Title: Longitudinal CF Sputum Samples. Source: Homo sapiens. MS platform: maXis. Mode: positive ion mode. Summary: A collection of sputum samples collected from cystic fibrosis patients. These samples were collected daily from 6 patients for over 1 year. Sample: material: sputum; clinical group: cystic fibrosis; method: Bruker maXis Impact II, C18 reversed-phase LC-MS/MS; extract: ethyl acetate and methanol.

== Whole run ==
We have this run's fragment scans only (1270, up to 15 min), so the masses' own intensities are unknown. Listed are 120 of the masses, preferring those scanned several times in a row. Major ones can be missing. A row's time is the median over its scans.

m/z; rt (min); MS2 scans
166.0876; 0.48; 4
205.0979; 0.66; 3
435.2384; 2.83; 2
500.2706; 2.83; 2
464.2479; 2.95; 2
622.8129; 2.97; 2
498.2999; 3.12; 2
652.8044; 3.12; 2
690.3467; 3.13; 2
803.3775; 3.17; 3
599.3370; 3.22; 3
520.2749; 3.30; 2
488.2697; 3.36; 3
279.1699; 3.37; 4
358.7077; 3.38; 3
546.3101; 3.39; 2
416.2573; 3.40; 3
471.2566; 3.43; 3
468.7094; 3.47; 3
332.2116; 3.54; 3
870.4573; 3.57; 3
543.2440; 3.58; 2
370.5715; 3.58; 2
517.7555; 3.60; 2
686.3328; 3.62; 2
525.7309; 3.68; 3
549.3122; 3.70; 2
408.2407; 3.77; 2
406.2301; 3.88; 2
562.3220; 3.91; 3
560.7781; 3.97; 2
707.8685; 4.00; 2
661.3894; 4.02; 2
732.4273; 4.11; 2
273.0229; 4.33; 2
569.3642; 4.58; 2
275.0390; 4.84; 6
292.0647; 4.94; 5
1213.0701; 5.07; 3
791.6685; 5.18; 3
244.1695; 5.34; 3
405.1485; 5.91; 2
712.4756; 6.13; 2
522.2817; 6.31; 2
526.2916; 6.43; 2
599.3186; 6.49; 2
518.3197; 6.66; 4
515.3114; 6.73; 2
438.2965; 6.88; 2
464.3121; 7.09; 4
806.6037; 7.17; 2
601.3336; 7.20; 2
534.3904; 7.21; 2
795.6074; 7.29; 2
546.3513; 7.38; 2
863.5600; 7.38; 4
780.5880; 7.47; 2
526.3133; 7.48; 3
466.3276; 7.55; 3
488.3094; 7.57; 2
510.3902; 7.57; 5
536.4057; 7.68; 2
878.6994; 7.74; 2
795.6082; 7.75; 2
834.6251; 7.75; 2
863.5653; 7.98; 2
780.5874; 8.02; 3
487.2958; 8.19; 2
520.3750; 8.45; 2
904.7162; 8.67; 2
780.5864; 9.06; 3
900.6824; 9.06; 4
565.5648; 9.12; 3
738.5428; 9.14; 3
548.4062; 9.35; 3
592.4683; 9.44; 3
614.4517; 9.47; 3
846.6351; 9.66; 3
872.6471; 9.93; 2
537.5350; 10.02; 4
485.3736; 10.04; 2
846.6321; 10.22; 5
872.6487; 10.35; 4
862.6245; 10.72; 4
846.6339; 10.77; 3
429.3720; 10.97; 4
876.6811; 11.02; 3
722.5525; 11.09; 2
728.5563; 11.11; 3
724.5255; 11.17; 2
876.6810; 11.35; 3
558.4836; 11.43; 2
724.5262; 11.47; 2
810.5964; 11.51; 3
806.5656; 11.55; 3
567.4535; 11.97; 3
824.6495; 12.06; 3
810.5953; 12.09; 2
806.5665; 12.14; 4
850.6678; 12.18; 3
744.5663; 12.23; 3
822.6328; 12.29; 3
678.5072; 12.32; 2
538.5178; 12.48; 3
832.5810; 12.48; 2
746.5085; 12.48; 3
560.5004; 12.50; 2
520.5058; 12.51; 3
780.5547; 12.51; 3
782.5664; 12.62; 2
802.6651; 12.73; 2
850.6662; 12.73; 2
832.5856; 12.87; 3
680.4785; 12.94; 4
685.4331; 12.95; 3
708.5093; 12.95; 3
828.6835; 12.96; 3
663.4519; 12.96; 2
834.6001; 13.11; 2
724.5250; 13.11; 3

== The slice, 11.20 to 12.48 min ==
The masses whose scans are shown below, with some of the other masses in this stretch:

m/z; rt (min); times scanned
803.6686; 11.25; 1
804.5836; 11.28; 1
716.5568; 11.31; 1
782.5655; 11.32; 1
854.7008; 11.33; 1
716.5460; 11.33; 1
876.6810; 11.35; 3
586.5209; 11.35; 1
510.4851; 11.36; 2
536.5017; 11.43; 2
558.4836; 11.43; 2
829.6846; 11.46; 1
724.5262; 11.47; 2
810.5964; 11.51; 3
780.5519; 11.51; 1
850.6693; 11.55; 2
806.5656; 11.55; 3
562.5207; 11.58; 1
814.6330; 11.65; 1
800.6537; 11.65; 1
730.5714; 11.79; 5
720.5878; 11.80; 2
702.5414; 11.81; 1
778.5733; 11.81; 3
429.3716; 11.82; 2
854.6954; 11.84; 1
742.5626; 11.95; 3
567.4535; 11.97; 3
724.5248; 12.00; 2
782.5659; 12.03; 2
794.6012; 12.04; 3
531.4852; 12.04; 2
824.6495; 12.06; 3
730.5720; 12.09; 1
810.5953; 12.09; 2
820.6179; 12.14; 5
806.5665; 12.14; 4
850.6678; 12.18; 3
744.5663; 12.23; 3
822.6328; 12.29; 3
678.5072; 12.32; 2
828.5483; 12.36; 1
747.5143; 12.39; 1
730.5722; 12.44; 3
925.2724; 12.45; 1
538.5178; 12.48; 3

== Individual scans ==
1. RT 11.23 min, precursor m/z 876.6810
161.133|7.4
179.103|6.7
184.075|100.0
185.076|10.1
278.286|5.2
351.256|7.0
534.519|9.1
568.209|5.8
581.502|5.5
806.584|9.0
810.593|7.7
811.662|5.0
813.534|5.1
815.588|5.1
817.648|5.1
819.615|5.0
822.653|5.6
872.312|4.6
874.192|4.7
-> [M+H]+ of PC O-44:6, C52H94NO7P (rule-based lipid annotation).
Peaks:
161.133 C12H17+
817.648 C50H90O6P+
822.653 C52H89NO4P+

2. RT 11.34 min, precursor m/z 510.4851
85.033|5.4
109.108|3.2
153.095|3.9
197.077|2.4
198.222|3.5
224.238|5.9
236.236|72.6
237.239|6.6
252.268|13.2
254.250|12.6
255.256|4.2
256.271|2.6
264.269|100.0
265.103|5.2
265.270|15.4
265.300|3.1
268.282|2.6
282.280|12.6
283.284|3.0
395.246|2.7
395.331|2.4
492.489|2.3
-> [M+H]+ of Cer 32:1;O2, C32H63NO3 (rule-based lipid annotation). Only the total of carbons and double bonds is known.
Peaks:
224.238 C15H30N+
236.236 C16H30N+
252.268 C17H34N+
264.269 C18H34N+
282.280 C18H36NO+

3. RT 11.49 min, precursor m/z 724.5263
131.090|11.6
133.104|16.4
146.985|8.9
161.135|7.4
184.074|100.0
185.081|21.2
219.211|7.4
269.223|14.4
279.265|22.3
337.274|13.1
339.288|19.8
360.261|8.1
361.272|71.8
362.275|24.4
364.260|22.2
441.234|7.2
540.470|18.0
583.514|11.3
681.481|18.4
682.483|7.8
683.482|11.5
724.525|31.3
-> Composition C41H75NO7P+; not identified further.
Peaks:
146.985 C4H4O4P+
184.074 C5H15NO4P+
185.081 C9H13O4+
219.211 C16H27+
337.274 C21H37O3+
364.260 C18H39NO4P+
724.525 C41H75NO7P+ precursor

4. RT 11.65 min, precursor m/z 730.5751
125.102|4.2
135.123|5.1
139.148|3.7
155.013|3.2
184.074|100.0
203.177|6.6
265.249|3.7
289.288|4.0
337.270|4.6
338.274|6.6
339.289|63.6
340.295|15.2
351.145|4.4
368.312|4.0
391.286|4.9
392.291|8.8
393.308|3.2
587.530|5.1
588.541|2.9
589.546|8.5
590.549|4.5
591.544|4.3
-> Composition C41H81NO7P+; not identified further.
Peaks:
184.074 C5H15NO4P+
339.289 C21H39O3+
391.286 C24H39O4+
392.291 C20H43NO4P+
590.549 C38H72NO3+

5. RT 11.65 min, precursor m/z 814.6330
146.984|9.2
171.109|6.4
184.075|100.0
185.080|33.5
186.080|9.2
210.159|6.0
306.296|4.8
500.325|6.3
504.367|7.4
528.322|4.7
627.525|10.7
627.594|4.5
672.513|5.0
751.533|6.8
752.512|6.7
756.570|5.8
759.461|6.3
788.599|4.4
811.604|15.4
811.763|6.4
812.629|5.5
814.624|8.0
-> Ion formula probably C46H89NO8P+.

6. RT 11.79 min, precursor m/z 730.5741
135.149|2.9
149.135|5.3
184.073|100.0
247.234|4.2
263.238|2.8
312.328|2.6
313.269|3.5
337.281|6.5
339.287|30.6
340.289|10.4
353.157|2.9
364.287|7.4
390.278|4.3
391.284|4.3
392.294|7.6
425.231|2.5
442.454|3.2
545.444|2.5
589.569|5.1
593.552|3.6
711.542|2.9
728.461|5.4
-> Composition C41H81NO7P+; not identified further.
Peaks:
184.073 C5H15NO4P+
391.284 C24H39O4+
589.569 C36H78O3P+

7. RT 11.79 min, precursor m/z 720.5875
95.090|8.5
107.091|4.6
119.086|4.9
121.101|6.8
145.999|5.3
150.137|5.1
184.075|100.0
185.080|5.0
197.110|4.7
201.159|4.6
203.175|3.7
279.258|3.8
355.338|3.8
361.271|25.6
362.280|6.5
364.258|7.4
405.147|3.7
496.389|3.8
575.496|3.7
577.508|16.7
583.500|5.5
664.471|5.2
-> Lipid: PC O-32:0 (C40H82NO7P, [M+H]+). Only the total of carbons and double bonds is known.
Peaks:
119.086 C9H11+
121.101 C9H13+

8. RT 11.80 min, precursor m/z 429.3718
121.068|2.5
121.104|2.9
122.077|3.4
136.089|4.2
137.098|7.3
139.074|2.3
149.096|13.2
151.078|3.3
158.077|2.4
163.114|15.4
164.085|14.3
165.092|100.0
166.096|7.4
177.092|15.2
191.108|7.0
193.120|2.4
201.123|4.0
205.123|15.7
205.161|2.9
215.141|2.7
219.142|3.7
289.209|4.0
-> Composition C29H49O2+; not identified further. This scan alone may not settle the call.

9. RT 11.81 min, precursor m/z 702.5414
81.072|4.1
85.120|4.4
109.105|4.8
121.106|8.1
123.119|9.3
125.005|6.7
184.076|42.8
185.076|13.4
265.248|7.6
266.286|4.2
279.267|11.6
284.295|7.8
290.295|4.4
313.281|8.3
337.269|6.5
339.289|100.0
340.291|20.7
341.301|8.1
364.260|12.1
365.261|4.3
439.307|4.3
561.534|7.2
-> Composition C39H77NO7P+; not identified further. This scan alone may not settle the call.
Peaks:
184.076 C12H10NO+
284.295 C18H38NO+
339.289 C21H39O3+
364.260 C22H36O4+•

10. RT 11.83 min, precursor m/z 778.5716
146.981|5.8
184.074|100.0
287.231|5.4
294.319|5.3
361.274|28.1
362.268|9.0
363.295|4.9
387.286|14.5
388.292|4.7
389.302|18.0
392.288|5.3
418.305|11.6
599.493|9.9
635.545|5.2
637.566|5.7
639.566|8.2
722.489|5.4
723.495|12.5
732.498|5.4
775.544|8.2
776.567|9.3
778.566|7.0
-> C45H81NO7P+; most likely C45H80NO7P as [M+H]+. No structure assigned. Likely class: Glycerophospholipids. This scan alone may not settle the call.
Peaks:
184.074 C5H15NO4P+
361.274 C23H37O3+
362.268 C22H36NO3+
637.566 C40H78O3P+

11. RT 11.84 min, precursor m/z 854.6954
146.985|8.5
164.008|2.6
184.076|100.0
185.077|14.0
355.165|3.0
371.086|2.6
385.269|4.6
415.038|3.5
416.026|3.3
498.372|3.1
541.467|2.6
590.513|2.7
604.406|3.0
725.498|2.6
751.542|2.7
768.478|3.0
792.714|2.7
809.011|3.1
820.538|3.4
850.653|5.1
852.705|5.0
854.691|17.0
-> C50H97NO7P+; most likely C50H96NO7P as [M+H]+. No structure assigned.
Peaks:
146.985 C4H4O4P+
184.076 C12H10NO+
854.691 C50H97NO7P+ precursor

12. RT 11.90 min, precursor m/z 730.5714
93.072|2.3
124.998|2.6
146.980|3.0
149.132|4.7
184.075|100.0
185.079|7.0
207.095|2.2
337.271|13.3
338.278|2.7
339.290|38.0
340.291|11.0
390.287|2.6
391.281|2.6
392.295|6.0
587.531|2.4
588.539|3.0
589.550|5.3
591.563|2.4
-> Composition C41H81NO7P+; not identified further.
Peaks:
184.075 C12H10NO+
339.290 C21H39O3+
392.295 C27H38NO+

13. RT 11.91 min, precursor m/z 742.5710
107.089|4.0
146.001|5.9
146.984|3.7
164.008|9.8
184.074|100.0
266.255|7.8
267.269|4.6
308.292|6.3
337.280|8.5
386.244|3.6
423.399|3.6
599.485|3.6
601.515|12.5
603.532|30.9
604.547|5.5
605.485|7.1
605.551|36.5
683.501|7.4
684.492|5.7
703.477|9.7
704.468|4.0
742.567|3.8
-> Probably PC O-34:3, C42H80NO7P, as [M+H]+. This scan alone may not settle the call.
Peaks:
146.001 C4H5NO3P+
184.074 C5H15NO4P+
267.269 C18H35O+
605.551 C39H73O4+
683.501 C39H72O7P+
742.567 C42H81NO7P+ precursor

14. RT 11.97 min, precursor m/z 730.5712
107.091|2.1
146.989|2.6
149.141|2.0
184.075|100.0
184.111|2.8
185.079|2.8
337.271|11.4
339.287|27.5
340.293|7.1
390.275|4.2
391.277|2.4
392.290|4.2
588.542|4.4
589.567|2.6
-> Composition C41H81NO7P+; not identified further. This scan alone may not settle the call.

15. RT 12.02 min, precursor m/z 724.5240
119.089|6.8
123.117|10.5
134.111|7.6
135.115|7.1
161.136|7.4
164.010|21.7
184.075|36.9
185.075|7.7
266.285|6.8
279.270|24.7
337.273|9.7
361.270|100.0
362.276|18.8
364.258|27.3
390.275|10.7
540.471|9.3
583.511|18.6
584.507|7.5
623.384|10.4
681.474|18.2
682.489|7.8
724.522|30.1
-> Composition C41H75NO7P+; not identified further. This scan alone may not settle the call.

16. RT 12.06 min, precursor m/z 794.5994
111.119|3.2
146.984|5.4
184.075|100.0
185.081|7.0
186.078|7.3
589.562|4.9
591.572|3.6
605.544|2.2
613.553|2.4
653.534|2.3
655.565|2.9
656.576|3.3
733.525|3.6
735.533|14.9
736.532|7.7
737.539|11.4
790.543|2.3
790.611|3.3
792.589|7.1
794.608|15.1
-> Ion formula probably C46H85NO7P+. This scan alone may not settle the call.

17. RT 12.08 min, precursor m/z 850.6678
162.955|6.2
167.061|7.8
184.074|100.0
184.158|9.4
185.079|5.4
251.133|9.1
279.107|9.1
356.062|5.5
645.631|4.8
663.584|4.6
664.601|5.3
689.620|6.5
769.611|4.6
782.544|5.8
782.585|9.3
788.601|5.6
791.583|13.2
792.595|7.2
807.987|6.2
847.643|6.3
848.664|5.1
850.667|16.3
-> Lipid: PC O-42:5 (C50H92NO7P, [M+H]+).
Peaks:
184.074 C5H15NO4P+
663.584 C42H80O3P+
689.620 C41H86O5P+
769.611 C45H86O7P+

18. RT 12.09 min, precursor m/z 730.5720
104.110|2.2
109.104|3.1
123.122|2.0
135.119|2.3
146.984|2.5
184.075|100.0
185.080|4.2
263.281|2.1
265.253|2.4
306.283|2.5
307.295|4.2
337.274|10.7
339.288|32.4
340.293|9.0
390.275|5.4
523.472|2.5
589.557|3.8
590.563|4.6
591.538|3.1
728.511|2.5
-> Composition C41H81NO7P+; not identified further. Likely class: Glycerophospholipids.
Peaks:
184.075 C12H10NO+
337.274 C21H37O3+
390.275 C20H41NO4P+
590.563 C35H77NO3P+

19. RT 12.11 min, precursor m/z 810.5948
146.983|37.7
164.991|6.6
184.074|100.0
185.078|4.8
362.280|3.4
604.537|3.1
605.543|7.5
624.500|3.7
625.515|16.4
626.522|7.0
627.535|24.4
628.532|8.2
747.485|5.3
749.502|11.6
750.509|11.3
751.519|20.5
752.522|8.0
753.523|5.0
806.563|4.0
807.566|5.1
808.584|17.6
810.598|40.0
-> Tentatively the lipid PC 38:4 (C46H84NO8P, [M+H]+). This scan alone may not settle the call.
Peaks:
184.074 C5H15NO4P+
625.515 C34H74O7P+
627.535 C41H71O4+
628.532 C40H70NO4+
810.598 C46H85NO8P+ precursor

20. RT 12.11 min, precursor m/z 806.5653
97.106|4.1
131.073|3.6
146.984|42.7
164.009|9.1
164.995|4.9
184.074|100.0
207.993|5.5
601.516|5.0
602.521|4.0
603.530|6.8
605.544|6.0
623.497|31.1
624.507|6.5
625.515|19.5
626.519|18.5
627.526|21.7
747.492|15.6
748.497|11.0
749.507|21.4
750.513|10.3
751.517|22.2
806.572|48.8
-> Probably PC 38:6, C46H80NO8P, as [M+H]+.
Peaks:
146.984 C4H4O4P+
164.995 C4H6O5P+
184.074 C5H15NO4P+
625.515 C34H74O7P+
751.517 C42H74NO8P+•
806.572 C46H81NO8P+ precursor

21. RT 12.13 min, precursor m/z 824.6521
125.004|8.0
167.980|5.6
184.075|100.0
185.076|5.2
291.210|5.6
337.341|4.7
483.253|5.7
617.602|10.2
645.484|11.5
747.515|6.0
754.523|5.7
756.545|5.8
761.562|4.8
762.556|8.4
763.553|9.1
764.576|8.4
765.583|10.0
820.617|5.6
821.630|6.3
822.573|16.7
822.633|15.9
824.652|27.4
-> Ion formula probably C48H91NO7P+.

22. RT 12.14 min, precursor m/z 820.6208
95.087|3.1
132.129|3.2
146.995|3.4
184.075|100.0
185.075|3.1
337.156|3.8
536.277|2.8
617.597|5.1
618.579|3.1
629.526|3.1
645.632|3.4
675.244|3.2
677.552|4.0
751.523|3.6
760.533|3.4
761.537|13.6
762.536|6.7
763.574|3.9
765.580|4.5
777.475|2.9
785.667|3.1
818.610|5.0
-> [M+H]+ of PC O-40:6, C48H86NO7P (rule-based lipid annotation). Sum composition; the individual chains are not resolved.
Peaks:
677.552 C45H73O4+
765.580 C45H82O7P+

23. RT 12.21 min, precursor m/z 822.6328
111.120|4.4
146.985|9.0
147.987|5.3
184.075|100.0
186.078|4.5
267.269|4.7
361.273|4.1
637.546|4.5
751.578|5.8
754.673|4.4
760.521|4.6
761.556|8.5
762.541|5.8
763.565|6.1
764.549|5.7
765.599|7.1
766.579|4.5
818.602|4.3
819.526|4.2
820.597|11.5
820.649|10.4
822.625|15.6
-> C48H89NO7P+; most likely C48H88NO7P as [M+H]+. No structure assigned.
Peaks:
146.985 C4H4O4P+
184.075 C12H10NO+
267.269 C18H35O+
361.273 C23H37O3+
751.578 C48H80O4P+
763.565 C45H80O7P+
766.579 C44H81NO7P+

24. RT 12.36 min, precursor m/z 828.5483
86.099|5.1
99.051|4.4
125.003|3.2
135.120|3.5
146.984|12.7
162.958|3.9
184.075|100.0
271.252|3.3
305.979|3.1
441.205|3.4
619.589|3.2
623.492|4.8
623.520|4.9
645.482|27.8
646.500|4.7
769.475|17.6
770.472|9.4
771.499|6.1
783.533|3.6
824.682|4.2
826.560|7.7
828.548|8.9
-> Ion formula probably C48H79NO8P+.
Peaks:
146.984 C4H4O4P+
184.075 C12H10NO+
623.520 C45H67O+
646.500 C46H64NO+
771.499 C45H72O8P+
828.548 C48H79NO8P+ precursor

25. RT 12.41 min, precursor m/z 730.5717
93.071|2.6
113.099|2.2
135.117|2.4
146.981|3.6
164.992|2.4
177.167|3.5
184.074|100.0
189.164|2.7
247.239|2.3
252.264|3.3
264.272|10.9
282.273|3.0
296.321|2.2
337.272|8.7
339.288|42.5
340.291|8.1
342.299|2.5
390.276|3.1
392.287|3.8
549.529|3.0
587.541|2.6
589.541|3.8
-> Ion formula probably C41H81NO7P+.
Peaks:
184.074 C5H15NO4P+
339.288 C21H39O3+

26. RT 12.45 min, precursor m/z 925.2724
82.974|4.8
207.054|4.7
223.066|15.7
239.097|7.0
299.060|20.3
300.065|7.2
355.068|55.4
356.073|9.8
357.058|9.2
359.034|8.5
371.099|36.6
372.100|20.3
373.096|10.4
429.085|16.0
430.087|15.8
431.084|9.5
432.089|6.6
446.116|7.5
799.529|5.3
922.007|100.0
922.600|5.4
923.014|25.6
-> Reads as siloxane background ion. This scan alone may not settle the call.

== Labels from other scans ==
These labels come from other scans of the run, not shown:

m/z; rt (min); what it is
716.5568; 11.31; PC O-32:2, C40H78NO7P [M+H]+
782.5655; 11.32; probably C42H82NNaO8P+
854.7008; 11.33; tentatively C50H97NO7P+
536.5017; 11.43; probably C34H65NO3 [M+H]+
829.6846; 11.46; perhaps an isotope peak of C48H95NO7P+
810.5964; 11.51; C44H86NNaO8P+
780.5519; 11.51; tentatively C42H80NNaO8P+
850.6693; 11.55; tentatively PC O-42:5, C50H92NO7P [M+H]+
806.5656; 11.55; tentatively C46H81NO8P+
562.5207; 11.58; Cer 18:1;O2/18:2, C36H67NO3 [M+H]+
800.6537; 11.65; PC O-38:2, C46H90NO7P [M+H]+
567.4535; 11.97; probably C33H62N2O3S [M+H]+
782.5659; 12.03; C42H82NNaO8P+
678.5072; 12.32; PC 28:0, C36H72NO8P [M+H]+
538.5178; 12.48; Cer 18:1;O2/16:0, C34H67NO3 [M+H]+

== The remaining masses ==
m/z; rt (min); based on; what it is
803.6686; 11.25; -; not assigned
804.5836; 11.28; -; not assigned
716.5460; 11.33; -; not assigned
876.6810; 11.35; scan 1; PC O-44:6, C52H94NO7P [M+H]+
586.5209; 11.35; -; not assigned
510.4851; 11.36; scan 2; Cer 32:1;O2, C32H63NO3 [M+H]+
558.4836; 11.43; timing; probably [M+Na]+ of the molecule that gives 536.5017 (C34H65NO3)
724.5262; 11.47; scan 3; C41H75NO7P+
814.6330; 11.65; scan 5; tentatively C46H89NO8P+
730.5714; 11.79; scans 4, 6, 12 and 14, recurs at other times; C41H81NO7P+ (perhaps background, or a peak's tail)
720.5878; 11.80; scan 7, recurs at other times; PC O-32:0, C40H82NO7P [M+H]+ (perhaps background, or a peak's tail)
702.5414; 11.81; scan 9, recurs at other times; probably C39H77NO7P+ (perhaps background, or a peak's tail)
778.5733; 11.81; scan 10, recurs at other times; probably C45H80NO7P [M+H]+ (perhaps background, or a peak's tail)
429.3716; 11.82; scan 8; probably C29H49O2+
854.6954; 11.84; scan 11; probably C50H96NO7P [M+H]+
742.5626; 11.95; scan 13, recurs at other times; likely PC O-34:3, C42H80NO7P [M+H]+ (perhaps background, or a peak's tail)
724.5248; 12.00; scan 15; probably C41H75NO7P+
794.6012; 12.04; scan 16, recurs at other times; tentatively C46H85NO7P+ (perhaps background, or a peak's tail)
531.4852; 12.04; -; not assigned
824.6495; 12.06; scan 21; tentatively C48H91NO7P+
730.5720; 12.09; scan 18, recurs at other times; C41H81NO7P+ (perhaps background, or a peak's tail)
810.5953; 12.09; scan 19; tentatively PC 38:4, C46H84NO8P [M+H]+
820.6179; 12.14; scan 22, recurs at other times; PC O-40:6, C48H86NO7P [M+H]+ (perhaps background, or a peak's tail)
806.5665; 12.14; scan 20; likely PC 38:6, C46H80NO8P [M+H]+
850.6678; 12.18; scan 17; PC O-42:5, C50H92NO7P [M+H]+
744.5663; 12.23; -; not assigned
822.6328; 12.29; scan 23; probably C48H88NO7P [M+H]+
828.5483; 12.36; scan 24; tentatively C48H79NO8P+
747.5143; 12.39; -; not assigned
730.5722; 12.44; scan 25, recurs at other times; tentatively C41H81NO7P+ (perhaps background, or a peak's tail)
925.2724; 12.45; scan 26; probably a siloxane background ion

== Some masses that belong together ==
- At 11.43 min, 2 masses probably come from one molecule, C34H65NO3: 536.5017 [M+H]+ and 558.4836 [M+Na]+.